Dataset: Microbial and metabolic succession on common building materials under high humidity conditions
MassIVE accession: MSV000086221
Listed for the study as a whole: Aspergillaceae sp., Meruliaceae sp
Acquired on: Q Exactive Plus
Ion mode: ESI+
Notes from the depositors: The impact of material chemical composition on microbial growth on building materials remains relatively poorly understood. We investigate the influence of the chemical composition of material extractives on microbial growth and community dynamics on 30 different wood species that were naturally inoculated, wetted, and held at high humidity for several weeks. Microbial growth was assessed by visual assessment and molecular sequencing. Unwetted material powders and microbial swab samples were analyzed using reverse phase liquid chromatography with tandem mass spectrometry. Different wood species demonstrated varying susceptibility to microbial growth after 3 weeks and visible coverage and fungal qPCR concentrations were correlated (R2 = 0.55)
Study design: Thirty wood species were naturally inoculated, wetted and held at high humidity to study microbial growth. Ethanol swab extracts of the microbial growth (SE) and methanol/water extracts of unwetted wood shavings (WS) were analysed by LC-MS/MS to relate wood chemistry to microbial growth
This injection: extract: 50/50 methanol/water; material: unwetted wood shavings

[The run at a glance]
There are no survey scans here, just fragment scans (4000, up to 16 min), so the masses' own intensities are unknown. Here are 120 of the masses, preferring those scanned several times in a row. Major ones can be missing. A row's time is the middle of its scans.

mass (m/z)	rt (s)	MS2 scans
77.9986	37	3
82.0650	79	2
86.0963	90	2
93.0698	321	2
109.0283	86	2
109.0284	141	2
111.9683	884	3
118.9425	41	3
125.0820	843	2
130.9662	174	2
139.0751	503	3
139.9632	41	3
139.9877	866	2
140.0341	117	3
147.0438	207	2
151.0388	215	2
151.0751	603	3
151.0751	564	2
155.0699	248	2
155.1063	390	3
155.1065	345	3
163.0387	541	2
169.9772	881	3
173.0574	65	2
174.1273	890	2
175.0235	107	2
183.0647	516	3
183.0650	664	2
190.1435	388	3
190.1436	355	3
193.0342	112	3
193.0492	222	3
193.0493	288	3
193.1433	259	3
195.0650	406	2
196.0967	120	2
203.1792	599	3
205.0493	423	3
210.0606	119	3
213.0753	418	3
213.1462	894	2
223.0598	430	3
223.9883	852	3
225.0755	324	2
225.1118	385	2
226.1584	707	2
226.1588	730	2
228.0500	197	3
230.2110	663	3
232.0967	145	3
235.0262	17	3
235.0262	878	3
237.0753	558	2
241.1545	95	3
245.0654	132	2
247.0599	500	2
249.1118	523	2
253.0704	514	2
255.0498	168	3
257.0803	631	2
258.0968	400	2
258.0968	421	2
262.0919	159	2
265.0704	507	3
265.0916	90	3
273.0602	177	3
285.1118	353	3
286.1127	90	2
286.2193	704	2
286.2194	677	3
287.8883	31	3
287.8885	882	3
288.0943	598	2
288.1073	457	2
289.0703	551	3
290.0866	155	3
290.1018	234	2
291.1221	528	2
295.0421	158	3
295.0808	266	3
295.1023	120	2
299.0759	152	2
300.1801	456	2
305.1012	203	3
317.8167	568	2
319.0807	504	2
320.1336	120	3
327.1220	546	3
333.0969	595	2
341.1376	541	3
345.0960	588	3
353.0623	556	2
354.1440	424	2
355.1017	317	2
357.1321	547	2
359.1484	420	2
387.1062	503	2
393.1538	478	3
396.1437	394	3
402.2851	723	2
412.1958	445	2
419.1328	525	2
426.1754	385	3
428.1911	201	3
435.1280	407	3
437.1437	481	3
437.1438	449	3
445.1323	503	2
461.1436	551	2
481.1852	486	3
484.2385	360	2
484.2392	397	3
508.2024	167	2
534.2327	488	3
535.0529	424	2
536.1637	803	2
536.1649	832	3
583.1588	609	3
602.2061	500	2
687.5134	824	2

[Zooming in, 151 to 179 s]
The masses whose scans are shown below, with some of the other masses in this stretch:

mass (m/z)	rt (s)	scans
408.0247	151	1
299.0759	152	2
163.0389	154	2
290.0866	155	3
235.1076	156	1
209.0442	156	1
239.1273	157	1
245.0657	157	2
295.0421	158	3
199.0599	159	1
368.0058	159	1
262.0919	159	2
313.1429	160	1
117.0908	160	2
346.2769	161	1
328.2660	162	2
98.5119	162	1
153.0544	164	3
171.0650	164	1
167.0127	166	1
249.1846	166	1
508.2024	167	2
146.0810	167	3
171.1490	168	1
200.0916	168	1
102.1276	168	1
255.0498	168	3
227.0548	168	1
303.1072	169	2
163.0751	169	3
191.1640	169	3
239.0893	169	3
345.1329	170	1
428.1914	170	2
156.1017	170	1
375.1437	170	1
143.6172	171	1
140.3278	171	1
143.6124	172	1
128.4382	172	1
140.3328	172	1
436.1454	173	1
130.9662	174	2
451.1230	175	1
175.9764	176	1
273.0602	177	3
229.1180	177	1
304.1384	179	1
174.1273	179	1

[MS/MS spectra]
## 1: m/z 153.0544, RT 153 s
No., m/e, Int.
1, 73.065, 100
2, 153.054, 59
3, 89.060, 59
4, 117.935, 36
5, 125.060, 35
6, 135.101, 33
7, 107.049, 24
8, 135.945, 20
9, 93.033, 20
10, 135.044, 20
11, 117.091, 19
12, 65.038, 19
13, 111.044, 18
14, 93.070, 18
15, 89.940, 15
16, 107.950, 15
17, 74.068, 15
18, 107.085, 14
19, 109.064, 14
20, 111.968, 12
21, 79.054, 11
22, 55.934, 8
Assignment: Likely formula C8H8O3 ([M+H]+, ion C8H9O3+).

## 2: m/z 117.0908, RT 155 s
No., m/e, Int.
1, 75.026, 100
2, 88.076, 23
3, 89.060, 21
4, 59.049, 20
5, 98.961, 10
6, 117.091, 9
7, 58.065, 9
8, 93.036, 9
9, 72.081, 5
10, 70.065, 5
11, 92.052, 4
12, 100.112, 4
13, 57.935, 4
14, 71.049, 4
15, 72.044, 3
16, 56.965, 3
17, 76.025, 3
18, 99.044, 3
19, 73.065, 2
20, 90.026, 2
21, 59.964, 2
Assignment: Ion formula probably C6H13O2+. Some main peaks are unassigned, so the spectrum may be mixed.

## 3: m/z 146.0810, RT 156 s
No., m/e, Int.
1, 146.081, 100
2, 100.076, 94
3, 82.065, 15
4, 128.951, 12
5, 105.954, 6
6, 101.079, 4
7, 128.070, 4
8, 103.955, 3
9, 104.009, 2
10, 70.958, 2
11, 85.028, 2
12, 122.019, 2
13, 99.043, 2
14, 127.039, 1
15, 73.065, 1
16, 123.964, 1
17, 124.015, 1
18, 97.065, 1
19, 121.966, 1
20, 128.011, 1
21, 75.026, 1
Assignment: Likely formula C6H11NO3 ([M+H]+, ion C6H12NO3+). Estimated probability 0.98. Class: Carboxylic acids and derivatives.
Ranked candidates for C6H11NO3 [M+H]+: CN1CC(O)CC1C(=O)O, p=0.07 | O=C(O)C1CCC(O)CN1, p=0.06 | none of these, p=0.87
Assigned peaks: 82.065 = C5H8N+ (CH2O2 + H2O lost) | 100.076 = C5H10NO+ (CH2O2 lost) | 146.081 = precursor

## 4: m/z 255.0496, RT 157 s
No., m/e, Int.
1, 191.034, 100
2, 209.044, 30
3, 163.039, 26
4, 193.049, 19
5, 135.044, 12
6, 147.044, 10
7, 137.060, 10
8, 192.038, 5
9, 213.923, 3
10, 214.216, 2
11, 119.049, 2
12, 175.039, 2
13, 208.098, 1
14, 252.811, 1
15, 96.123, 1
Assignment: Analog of 5,6,8-trihydroxy-3-methyl-3,4-dihydroisochromen-1-one (CC1Cc2c(O)c(O)cc(O)c2C(=O)O1); mass difference +43.9898, +CO2. So [M+H]+ of C11H10O7. The scaffold is a hypothesis.
Assigned peaks: 119.049 = C8H7O+ | 135.044 = C8H7O2+ | 137.060 = C8H9O2+ | 147.044 = C9H7O2+ | 163.039 = C9H7O3+ (C2H4O4 lost) | 175.039 = C10H7O3+ (CH4O4 lost) | 191.034 = C10H7O4+ (CH2O2 + H2O lost) | 193.049 = C10H9O4+ (CH2O3 lost) | 209.044 = C10H9O5+ (CH2O2 lost)

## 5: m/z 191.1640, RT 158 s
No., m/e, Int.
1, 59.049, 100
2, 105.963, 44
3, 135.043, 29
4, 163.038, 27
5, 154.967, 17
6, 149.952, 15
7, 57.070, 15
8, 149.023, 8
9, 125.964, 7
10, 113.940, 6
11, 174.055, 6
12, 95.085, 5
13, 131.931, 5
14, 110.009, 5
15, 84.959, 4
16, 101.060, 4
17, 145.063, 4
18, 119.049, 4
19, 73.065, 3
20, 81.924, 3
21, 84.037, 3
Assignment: Likely formula C10H22O3 ([M+H]+, ion C10H23O3+).

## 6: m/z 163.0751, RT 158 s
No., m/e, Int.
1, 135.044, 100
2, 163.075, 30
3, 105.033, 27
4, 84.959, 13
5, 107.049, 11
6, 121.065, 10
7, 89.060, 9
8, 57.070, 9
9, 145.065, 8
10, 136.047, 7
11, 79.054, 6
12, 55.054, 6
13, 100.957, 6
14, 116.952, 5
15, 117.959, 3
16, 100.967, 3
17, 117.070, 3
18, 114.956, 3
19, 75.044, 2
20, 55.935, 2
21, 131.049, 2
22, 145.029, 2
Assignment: Composition C10H11O2+; not identified further. Estimated probability 1.00.
Assigned peaks: 55.054 = C4H7+ | 79.054 = C6H7+ (C4H4O2 lost) | 105.033 = C7H5O+ (C3H6O lost) | 107.049 = C7H7O+ (C3H4O lost) | 121.065 = C8H9O+ (C2H2O lost) | 135.044 = C8H7O2+ (C2H4 lost) | 145.065 = C10H9O+ (H2O lost) | 163.075 = precursor

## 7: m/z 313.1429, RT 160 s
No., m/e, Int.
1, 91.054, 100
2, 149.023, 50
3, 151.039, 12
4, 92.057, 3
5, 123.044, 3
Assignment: [M+H]+ of C19H20O4: Benzyl butyl phthalate, CCCCOC(=O)c1ccccc1C(=O)OCc1ccccc1, or an isomer much like it. Estimated probability 0.97.
Ranked candidates for C19H20O4 [M+H]+: Benzyl butyl phthalate, CCCCOC(=O)c1ccccc1C(=O)OCc1ccccc1, p=0.48 | none of these, p=0.52
Assigned peaks: 91.054 = C7H7+ | 149.023 = C8H5O3+ | 151.039 = C8H7O3+

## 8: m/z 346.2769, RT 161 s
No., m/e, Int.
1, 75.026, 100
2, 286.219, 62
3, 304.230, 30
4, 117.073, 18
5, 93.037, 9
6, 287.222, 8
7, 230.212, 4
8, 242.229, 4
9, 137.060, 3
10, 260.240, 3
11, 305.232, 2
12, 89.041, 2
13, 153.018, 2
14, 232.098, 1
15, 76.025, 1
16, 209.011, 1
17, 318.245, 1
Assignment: Losses from the precursor: C3H6 to 304.230. Ranked ion formulas (unconfirmed): C19H40NO2S+, score 0.25. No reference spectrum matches.

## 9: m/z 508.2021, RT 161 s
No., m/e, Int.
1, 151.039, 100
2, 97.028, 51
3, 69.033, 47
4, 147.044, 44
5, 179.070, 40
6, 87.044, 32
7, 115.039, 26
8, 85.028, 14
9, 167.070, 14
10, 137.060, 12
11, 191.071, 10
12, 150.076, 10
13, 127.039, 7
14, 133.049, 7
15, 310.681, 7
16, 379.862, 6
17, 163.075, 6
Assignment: Likely formula C21H30O13 ([M+NH4]+, ion C21H34NO13+). Estimated probability 0.99.
Assigned peaks: 69.033 = C4H5O+ | 85.028 = C4H5O2+ | 87.044 = C4H7O2+ | 97.028 = C5H5O2+ | 115.039 = C5H7O3+ | 127.039 = C6H7O3+ | 133.049 = C5H9O4+ | 137.060 = C8H9O2+ | 147.044 = C9H7O2+ | 150.076 = C5H12NO4+ | 151.039 = C8H7O3+ | 163.075 = C10H11O2+ | 167.070 = C9H11O3+ | 179.070 = C10H11O3+ | 191.071 = C11H11O3+

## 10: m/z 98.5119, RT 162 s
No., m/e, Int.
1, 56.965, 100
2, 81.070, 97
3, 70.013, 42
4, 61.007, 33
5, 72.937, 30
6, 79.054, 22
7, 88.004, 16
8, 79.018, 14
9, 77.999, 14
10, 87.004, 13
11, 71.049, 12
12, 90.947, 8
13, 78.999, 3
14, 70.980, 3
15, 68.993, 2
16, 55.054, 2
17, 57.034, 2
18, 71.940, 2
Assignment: No formula scored well. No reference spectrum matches.

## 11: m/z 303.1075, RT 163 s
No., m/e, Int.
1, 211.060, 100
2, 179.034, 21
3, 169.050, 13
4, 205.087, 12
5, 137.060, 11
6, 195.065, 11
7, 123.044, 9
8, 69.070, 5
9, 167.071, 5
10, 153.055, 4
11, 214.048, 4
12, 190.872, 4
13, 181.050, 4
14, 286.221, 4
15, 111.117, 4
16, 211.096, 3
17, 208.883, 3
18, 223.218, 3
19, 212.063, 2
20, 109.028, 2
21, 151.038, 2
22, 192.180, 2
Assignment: Small ions: 123.044 C7H7O2+, 69.070 C5H9+. No formula scored well. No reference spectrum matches.

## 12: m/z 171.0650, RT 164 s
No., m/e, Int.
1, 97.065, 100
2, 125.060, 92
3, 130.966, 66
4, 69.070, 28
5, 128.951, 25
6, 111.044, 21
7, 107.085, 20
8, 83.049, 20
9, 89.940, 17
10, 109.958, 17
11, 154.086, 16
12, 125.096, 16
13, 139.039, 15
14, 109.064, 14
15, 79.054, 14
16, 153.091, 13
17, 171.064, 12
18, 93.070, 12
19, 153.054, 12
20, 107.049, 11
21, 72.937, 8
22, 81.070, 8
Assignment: Likely formula C8H10O4 ([M+H]+, ion C8H11O4+). Estimated probability 0.94.
Assigned peaks: 69.070 = C5H9+ | 79.054 = C6H7+ (C2H4O4 lost) | 81.070 = C6H9+ (C2H2O4 lost) | 83.049 = C5H7O+ (C3H4O3 lost) | 93.070 = C7H9+ (CH2O4 lost) | 97.065 = C6H9O+ (C2H2O3 lost) | 107.049 = C7H7O+ (CH2O2 + H2O lost) | 109.064 = C7H9O+ (CH2O3 lost) | 111.044 = C6H7O2+ (C2H4O2 lost) | 125.060 = C7H9O2+ (CH2O2 lost) | 139.039 = C7H7O3+ (CH4O lost) | 153.054 = C8H9O3+ (H2O lost) | 171.064 = precursor

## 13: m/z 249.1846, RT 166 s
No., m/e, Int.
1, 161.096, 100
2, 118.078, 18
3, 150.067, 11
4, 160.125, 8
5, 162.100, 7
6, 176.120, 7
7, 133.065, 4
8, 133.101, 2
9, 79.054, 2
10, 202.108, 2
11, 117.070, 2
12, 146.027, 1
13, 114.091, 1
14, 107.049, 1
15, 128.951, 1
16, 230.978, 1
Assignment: Composition C16H25O2+; not identified further. May be an in-source fragment. Estimated probability 0.98.
Assigned peaks: 118.078 = C9H10+• | 133.065 = C9H9O+ | 150.067 = C9H10O2+• | 161.096 = C11H13O+ (C5H12O lost)

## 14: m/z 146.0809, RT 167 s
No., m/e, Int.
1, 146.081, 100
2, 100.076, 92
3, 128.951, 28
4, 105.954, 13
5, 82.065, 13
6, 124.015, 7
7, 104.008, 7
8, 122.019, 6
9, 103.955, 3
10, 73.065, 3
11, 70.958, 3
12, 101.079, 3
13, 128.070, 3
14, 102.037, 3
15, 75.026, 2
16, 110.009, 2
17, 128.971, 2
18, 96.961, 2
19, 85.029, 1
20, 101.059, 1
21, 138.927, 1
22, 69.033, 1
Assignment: Likely formula C6H11NO3 ([M+H]+, ion C6H12NO3+). Estimated probability 0.97. Class: Carboxylic acids and derivatives.
Ranked candidates for C6H11NO3 [M+H]+: CN1CC(O)CC1C(=O)O, p=0.07 | O=C(O)C1CCC(O)CN1, p=0.06 | none of these, p=0.87
Assigned peaks: 82.065 = C5H8N+ (CH2O2 + H2O lost) | 100.076 = C5H10NO+ (CH2O2 lost) | 146.081 = precursor

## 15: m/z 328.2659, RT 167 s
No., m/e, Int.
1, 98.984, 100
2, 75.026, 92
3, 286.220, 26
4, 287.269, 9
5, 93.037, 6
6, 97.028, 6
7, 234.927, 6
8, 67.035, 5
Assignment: Losses from the precursor: C3H6 to 286.220. Small ions: 97.028 C5H5O2+. No formula scored well. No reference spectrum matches.

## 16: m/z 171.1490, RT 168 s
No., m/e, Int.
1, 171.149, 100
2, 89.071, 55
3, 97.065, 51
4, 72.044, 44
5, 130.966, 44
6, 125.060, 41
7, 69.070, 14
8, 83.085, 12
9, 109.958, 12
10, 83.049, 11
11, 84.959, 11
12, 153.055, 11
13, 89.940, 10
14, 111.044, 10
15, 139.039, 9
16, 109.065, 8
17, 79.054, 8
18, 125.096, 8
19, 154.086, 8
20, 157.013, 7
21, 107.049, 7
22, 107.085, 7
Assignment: Tentatively 3-Cyclohexyl-1,1-dimethylurea, CN(C)C(=O)NC1CCCCC1 or a related isomer (C9H18N2O, [M+H]+). Estimated probability 0.51.
Ranked candidates for C9H18N2O [M+H]+: 3-Cyclohexyl-1,1-dimethylurea, CN(C)C(=O)NC1CCCCC1, p=0.39 | none of these, p=0.61
Assigned peaks: 69.070 = C5H9+ | 72.044 = C3H6NO+ (C6H13N lost) | 79.054 = C6H7+ | 83.049 = C5H7O+ (C4H12N2 lost) | 83.085 = C6H11+ (C3H8N2O lost) | 89.071 = C3H9N2O+ (C6H10 lost) | 97.065 = C6H9O+ (C3H10N2 lost) | 107.085 = C8H11+ | 125.096 = C8H13O+ (CH6N2 lost) | 171.149 = precursor

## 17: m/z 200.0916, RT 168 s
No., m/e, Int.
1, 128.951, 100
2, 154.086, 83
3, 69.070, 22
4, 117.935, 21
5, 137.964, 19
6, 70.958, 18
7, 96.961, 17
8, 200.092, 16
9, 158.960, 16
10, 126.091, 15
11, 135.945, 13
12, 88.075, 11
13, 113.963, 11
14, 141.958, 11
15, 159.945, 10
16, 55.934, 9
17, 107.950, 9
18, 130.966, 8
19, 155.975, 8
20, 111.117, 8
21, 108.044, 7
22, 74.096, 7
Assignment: Ion formula probably C9H14NO4+. Some main peaks are unassigned, so the spectrum may be mixed.

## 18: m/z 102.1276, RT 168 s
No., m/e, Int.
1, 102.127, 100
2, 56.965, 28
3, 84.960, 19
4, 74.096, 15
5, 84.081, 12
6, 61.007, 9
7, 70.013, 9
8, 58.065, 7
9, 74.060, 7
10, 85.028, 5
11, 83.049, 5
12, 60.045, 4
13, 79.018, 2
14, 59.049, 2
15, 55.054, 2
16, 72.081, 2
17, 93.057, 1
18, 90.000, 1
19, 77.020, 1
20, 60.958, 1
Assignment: Composition C6H16N+; not identified further.

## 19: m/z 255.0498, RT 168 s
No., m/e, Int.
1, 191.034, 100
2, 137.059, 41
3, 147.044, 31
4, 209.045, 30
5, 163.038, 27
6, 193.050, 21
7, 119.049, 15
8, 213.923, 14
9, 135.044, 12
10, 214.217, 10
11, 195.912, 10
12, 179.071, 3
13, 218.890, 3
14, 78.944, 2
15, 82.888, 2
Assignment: Likely formula C11H10O7 ([M+H]+, ion C11H11O7+). Estimated probability 0.80.
Assigned peaks: 119.049 = C8H7O+ | 135.044 = C8H7O2+ | 137.059 = C8H9O2+ | 147.044 = C9H7O2+ | 163.038 = C9H7O3+ (C2H4O4 lost) | 191.034 = C10H7O4+ (CH2O2 + H2O lost) | 193.050 = C10H9O4+ (CH2O3 lost) | 209.045 = C10H9O5+ (CH2O2 lost)

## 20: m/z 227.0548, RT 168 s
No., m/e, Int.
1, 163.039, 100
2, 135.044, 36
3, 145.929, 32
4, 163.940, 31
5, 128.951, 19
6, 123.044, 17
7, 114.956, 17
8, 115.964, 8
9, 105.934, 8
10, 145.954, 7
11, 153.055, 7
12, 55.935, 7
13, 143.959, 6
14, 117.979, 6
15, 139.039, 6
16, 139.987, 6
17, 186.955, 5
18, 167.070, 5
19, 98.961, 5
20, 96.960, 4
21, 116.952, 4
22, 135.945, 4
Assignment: Likely formula C10H10O6 ([M+H]+, ion C10H11O6+). Estimated probability 0.96.
Ranked candidates for C10H10O6 [M+H]+: Prephenate, O=C(O)C(=O)CC1(C(=O)O)C=CC(O)C=C1, p=0.17 | none of these, p=0.83
Assigned peaks: 123.044 = C7H7O2+ | 135.044 = C8H7O2+ (C2H4O4 lost) | 139.039 = C7H7O3+ (C3H4O3 lost) | 153.055 = C8H9O3+ (C2H2O3 lost) | 163.039 = C9H7O3+ (CH2O2 + H2O lost)

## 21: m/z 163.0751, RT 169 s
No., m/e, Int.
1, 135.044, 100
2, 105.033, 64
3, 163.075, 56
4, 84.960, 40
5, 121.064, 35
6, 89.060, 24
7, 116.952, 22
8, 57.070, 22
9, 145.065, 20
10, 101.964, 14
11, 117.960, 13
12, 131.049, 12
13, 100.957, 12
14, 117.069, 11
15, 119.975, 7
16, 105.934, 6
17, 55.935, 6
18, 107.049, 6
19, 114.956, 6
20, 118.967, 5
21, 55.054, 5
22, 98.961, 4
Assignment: Likely formula C10H10O2 ([M+H]+, ion C10H11O2+). Estimated probability 0.79.
Ranked candidates for C10H10O2 [M+H]+: Benzoylacetone, CC(=O)CC(=O)c1ccccc1, p=0.07 | bicyclo[2.2.2]octa-2,5-diene-2,3-dicarbaldehyde, O=CC1=C(C=O)C2C=CC1CC2, p=0.05 | 5-methylidene-3,4a-dihydro-2H-chromen-4-one, C=C1C=CC=C2OCCC(=O)C12, p=0.04 | none of these, p=0.84
Assigned peaks: 55.054 = C4H7+ | 105.033 = C7H5O+ (C3H6O lost) | 107.049 = C7H7O+ (C3H4O lost) | 117.069 = C9H9+ (CH2O2 lost) | 121.064 = C8H9O+ (C2H2O lost) | 131.049 = C9H7O+ (CH4O lost) | 135.044 = C8H7O2+ (C2H4 lost) | 145.065 = C10H9O+ (H2O lost) | 163.075 = precursor

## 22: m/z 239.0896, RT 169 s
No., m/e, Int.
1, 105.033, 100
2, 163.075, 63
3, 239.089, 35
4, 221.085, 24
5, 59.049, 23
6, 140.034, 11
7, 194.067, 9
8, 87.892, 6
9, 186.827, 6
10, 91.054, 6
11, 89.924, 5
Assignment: Small ions: 91.054 C7H7+, 59.049 C3H7O+. No formula scored well. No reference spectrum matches.

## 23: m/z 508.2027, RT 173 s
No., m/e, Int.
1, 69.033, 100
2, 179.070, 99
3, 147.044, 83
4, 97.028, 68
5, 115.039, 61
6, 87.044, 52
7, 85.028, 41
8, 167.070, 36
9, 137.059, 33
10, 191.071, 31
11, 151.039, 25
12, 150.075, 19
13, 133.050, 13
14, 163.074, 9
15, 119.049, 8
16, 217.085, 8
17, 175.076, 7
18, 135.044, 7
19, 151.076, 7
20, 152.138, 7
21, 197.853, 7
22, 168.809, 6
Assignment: Likely formula C21H30O13 ([M+NH4]+, ion C21H34NO13+). Estimated probability 0.99.
Assigned peaks: 69.033 = C4H5O+ | 85.028 = C4H5O2+ | 87.044 = C4H7O2+ | 97.028 = C5H5O2+ | 115.039 = C5H7O3+ | 119.049 = C8H7O+ | 133.050 = C5H9O4+ | 135.044 = C8H7O2+ | 137.059 = C8H9O2+ | 147.044 = C9H7O2+ | 150.075 = C5H12NO4+ | 151.039 = C8H7O3+ | 163.074 = C10H11O2+ | 167.070 = C9H11O3+ | 175.076 = C11H11O2+ | 179.070 = C10H11O3+ | 191.071 = C11H11O3+ | 217.085 = C13H13O3+

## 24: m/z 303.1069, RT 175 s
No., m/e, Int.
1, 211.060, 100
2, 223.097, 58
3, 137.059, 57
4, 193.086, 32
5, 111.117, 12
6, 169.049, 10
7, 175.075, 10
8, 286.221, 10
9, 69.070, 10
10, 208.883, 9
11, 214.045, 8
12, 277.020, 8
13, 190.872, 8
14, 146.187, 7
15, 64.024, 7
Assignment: Formula C13H18O8 ([M+H]+), rings plus double bonds: 5. No structure assigned.
Assigned peaks: 69.070 = C5H9+ | 111.117 = C8H15+ | 137.059 = C8H9O2+ | 169.049 = C8H9O4+ | 175.075 = C11H11O2+ | 193.086 = C11H13O3+ | 211.060 = C10H11O5+ (C3H8O3 lost) | 223.097 = C12H15O4+ (CH4O4 lost)

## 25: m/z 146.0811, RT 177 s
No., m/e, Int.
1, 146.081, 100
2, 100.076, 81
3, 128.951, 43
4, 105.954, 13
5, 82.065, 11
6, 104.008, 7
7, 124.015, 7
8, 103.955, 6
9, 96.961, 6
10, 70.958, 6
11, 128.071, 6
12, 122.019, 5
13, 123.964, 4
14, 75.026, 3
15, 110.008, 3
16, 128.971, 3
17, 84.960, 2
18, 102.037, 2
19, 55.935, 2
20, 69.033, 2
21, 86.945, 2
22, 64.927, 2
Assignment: Likely formula C6H11NO3 ([M+H]+, ion C6H12NO3+). Estimated probability 0.93. Class: Carboxylic acids and derivatives.
Assigned peaks: 82.065 = C5H8N+ (CH2O2 + H2O lost) | 100.076 = C5H10NO+ (CH2O2 lost) | 128.071 = C6H10NO2+ (H2O lost) | 146.081 = precursor

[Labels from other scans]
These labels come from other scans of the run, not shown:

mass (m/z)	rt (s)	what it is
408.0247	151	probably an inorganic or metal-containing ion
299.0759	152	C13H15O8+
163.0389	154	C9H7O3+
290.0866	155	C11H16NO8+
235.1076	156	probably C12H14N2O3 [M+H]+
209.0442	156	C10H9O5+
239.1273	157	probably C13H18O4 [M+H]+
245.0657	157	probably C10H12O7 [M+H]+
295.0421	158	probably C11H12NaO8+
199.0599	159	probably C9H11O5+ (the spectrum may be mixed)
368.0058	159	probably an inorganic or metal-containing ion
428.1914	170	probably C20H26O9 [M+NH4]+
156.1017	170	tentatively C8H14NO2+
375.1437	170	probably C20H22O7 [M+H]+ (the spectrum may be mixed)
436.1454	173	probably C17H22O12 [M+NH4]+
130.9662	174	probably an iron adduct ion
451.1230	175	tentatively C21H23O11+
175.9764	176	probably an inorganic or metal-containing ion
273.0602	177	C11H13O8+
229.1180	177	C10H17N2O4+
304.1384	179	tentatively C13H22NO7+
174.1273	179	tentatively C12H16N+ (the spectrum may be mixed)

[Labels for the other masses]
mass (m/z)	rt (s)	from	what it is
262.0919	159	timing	probably [M+NH4]+ of the molecule that gives 245.0657 (C10H12O7)
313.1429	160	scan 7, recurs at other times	Benzyl butyl phthalate or an isomer, C19H20O4 [M+H]+, usually a lab contaminant (perhaps background, or a peak's tail)
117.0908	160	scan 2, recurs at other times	tentatively C6H13O2+ (the spectrum may be mixed) (perhaps background, or a peak's tail)
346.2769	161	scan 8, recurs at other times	unlabelled (perhaps background, or a peak's tail)
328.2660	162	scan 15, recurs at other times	unlabelled (perhaps background, or a peak's tail)
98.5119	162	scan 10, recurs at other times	unlabelled (perhaps background, or a peak's tail)
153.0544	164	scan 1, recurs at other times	probably C8H8O3 [M+H]+ (perhaps background, or a peak's tail)
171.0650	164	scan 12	probably C8H10O4 [M+H]+
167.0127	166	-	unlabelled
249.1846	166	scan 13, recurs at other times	C16H25O2+ (perhaps background, or a peak's tail)
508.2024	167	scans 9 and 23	probably C21H30O13 [M+NH4]+
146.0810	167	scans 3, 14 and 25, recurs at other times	probably C6H11NO3 [M+H]+ (perhaps background, or a peak's tail)
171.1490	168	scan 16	tentatively 3-Cyclohexyl-1,1-dimethylurea or an isomer, C9H18N2O [M+H]+
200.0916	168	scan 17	tentatively C9H14NO4+ (the spectrum may be mixed)
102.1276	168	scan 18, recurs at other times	probably C6H16N+ (perhaps background, or a peak's tail)
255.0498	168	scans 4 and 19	probably C11H10O7 [M+H]+
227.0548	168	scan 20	probably C10H10O6 [M+H]+
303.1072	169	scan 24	probably C13H18O8 [M+H]+
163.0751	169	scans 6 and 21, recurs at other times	probably C10H10O2 [M+H]+ (perhaps background, or a peak's tail)
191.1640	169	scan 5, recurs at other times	probably C10H22O3 [M+H]+ (perhaps background, or a peak's tail)
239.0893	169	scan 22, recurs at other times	unlabelled (perhaps background, or a peak's tail)
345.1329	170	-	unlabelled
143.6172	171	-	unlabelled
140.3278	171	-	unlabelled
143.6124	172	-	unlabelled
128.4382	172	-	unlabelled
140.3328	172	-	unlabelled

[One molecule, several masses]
- At 157 s, 2 masses probably come from one molecule, C10H12O7: 245.0657 [M+H]+ and 262.0919 [M+NH4]+.